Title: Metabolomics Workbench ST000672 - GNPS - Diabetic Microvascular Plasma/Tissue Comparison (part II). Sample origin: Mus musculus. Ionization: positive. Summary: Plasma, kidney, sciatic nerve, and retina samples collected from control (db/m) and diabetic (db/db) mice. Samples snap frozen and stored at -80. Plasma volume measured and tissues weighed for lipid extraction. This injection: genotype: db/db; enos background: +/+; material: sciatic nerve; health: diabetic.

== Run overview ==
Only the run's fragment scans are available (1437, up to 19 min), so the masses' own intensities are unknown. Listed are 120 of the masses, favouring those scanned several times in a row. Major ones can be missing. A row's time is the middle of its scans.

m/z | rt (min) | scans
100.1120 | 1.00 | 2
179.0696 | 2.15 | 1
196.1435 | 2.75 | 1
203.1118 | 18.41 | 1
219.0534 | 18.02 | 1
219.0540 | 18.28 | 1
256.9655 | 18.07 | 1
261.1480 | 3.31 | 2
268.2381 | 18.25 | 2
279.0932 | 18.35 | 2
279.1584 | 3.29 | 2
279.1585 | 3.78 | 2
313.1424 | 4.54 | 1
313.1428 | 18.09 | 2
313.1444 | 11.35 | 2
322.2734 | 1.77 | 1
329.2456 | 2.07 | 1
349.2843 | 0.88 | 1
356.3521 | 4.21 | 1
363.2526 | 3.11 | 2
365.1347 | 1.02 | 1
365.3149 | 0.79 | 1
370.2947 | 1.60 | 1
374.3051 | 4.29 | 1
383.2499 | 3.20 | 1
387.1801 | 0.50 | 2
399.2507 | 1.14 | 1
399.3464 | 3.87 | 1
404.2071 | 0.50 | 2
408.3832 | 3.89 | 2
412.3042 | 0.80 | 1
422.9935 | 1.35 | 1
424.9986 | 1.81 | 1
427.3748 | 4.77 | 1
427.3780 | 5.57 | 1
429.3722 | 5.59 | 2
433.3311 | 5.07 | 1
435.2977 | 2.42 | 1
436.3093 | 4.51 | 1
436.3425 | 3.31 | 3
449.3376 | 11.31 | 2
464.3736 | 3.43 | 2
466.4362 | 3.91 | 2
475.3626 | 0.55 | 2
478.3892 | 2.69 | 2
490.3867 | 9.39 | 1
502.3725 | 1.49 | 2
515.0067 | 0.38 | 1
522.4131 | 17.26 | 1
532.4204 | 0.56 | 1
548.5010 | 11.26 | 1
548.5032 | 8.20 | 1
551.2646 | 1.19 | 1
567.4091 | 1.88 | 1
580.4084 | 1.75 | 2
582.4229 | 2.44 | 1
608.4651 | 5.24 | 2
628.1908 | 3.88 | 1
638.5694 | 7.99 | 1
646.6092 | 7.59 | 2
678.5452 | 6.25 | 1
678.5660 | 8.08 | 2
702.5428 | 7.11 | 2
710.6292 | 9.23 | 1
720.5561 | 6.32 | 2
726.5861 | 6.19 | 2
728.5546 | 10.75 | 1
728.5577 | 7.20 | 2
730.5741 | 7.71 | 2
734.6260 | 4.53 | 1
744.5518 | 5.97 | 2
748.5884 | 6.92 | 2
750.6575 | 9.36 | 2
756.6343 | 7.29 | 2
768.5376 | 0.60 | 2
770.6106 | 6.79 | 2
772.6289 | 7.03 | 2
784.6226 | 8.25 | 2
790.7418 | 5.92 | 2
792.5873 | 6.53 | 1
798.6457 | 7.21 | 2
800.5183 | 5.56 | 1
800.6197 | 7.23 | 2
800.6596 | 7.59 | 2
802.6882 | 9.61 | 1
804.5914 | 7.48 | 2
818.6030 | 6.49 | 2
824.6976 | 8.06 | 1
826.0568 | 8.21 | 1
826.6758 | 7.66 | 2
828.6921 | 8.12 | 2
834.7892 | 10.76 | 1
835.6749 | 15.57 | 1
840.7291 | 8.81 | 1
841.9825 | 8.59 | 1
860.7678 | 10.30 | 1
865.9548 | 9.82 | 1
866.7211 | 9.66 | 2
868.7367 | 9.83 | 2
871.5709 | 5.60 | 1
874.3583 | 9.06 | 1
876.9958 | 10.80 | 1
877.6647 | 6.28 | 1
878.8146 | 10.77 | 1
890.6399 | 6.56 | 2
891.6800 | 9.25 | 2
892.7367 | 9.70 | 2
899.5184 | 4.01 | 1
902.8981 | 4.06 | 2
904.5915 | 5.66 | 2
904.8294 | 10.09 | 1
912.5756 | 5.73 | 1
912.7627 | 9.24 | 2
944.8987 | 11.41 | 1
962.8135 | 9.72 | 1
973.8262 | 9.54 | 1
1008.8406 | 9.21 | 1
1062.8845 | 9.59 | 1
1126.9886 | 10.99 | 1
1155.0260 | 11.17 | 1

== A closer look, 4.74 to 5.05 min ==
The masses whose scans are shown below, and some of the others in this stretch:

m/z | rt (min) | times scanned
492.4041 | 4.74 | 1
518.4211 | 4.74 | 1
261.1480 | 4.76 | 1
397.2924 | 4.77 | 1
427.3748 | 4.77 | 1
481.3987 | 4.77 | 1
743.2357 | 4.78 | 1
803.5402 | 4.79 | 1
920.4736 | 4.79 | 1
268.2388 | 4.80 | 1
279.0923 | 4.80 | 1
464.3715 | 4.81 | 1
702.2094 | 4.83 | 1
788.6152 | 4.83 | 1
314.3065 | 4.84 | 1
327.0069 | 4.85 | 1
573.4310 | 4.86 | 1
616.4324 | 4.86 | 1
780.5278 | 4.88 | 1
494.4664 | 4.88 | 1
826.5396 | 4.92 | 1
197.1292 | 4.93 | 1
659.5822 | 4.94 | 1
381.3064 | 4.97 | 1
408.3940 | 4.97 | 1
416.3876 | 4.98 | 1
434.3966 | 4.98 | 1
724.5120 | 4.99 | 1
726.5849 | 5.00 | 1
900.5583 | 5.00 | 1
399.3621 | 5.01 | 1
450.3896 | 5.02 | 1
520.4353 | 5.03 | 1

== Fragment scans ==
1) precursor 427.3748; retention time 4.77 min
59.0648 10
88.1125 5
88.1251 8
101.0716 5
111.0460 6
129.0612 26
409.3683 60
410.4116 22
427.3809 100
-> Small ions: 101.0716 C4H9N2O+, 88.1125 C5H14N+. Formula: undetermined. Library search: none.

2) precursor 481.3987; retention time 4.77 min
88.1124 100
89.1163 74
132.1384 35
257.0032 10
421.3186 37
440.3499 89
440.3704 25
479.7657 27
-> Small ions: 132.1384 C7H18NO+, 88.1124 C5H14N+. Formula: undetermined. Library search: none.

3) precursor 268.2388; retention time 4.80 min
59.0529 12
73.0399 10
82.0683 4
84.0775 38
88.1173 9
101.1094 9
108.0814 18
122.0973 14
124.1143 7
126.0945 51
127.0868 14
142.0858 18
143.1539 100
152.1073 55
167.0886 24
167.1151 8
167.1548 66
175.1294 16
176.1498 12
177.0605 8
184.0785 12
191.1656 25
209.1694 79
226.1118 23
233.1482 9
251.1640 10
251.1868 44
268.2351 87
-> Small ions: 167.1548 C10H19N2+, 143.1539 C8H19N2+, 122.0973 C8H12N+, 108.0814 C7H10N+, 73.0399 C2H5N2O+. Formula: undetermined. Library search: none.

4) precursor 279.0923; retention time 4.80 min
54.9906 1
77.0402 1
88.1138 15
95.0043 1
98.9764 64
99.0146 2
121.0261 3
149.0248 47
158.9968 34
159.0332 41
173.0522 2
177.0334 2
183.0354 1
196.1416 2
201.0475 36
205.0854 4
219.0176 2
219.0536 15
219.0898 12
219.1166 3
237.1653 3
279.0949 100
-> Composition C18H16OP+; not identified further. Some main peaks are unassigned, so the spectrum may be mixed.

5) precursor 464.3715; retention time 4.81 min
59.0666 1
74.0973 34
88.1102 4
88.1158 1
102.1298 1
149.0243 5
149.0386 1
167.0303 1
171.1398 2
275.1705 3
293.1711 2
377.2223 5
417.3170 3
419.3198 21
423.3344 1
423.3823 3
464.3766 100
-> Tentative composition C28H50NO4+. The call may need more than this one scan. Confidence 0.54.
Peak formulas, by exact mass: 464.3766 C28H50NO4+ (precursor); 149.0243 C8H5O3+; 74.0973 C4H12N+

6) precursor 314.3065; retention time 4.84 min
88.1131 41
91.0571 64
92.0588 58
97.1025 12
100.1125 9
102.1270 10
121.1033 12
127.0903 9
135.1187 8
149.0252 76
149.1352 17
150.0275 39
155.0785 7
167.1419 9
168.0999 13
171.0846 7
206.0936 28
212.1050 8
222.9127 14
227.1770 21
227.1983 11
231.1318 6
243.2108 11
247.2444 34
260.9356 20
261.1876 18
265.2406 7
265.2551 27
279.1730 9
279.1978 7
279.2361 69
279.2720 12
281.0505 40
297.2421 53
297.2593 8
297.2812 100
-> Mass differences fit NH3 to 297.2812, H2O + NH3 to 279.2720. Small ions: 102.1270 C6H16N+, 100.1125 C6H14N+, 97.1025 C7H13+, 88.1131 C5H14N+. Formula: undetermined. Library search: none.

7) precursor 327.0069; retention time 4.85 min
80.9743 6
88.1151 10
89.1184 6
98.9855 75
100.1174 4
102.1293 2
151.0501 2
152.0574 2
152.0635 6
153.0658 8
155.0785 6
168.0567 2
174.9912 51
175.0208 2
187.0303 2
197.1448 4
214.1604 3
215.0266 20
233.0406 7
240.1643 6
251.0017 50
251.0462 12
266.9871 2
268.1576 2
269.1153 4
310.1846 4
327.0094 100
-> Tentative composition C9H19Cl3O4P+. The call may need more than this one scan.

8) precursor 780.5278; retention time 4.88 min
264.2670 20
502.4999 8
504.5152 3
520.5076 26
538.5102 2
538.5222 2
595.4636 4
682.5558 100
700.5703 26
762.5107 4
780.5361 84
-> Composition C40H78NO11S+; not identified further.

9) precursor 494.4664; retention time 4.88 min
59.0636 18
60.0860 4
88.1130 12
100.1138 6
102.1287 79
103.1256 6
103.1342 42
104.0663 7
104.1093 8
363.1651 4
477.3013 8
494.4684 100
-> Small ions: 102.1287 C6H16N+, 88.1130 C5H14N+. Formula: undetermined. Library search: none.

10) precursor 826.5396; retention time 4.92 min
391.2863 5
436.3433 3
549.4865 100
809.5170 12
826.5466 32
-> Fragments are those of a phosphatidylinositol. Mass fits PI 32:1, C41H77O13P, as [M+NH4]+.
Peak formulas, by exact mass: 826.5466 C41H81NO13P+ (precursor); 809.5170 C41H78O13P+ (loss of NH3); 549.4865 C35H65O4+; 391.2863 C24H39O4+

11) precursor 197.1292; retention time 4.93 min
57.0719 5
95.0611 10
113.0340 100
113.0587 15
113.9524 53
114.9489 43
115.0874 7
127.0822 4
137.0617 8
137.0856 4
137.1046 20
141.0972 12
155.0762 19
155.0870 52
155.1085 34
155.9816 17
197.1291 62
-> Tentative composition C10H17N2O2+. The call may need more than this one scan.

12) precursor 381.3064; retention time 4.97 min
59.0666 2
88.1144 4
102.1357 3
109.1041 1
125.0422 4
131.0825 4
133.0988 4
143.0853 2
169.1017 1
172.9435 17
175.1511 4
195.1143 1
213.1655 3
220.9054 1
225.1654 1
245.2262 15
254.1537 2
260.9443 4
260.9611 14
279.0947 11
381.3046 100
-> Small ions: 169.1017 C13H13+, 143.0853 C11H11+. Formula: undetermined. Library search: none.

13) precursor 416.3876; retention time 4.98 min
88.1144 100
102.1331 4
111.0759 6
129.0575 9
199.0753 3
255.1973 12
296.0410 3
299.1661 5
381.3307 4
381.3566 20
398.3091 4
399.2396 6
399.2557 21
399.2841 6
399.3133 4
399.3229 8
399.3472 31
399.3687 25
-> Tentative composition C28H50NO+. This ion alone may not settle the call.

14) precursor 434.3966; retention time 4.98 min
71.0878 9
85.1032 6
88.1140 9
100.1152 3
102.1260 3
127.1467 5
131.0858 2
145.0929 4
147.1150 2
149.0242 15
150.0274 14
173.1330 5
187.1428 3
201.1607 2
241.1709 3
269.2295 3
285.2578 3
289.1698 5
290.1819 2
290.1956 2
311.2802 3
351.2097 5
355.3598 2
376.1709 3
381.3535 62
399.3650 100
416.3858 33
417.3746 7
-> Mass differences fit H2O to 416.3858. Small ions: 173.1330 C13H17+. Formula: undetermined. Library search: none.

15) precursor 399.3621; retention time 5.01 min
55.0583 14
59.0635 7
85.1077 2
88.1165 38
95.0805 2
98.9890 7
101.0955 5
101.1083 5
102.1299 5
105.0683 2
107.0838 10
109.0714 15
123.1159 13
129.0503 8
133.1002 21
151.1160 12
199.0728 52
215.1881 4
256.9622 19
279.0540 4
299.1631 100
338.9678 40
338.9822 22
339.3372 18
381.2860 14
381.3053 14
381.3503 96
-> C28H47O+; most likely C28H46O as [M+H]+. No structure assigned.

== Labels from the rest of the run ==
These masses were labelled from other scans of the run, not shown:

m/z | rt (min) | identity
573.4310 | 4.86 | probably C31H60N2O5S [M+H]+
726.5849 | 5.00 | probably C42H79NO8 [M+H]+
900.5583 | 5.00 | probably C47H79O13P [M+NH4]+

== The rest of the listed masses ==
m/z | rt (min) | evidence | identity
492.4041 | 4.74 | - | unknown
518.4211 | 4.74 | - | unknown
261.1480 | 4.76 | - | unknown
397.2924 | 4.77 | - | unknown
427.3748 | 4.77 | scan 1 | unknown
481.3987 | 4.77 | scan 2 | unknown
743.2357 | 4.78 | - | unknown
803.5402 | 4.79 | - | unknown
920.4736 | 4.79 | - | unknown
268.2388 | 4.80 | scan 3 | unknown
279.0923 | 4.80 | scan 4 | probably C18H16OP+ (the spectrum may be mixed)
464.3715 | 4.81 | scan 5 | tentatively C28H50NO4+
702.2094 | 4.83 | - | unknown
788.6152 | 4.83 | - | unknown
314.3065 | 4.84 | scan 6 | unknown
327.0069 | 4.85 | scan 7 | tentatively C9H19Cl3O4P+
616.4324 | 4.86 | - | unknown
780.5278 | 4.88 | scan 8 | probably C40H78NO11S+
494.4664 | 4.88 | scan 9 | unknown
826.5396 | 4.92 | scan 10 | PI 32:1, C41H77O13P [M+NH4]+
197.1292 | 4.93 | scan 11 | tentatively C10H17N2O2+
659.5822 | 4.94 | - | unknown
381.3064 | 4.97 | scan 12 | unknown
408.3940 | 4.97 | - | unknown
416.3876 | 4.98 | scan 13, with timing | probably [M+NH4]+ of the molecule that gives 399.3621 (C28H46O)
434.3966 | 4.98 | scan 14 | unknown
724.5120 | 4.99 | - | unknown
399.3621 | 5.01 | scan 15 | probably C28H46O [M+H]+
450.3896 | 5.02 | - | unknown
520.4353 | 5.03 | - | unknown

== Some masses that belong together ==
- At 5.01 min, 2 masses probably come from one molecule, C28H46O: 399.3621 [M+H]+ and 416.3876 [M+NH4]+.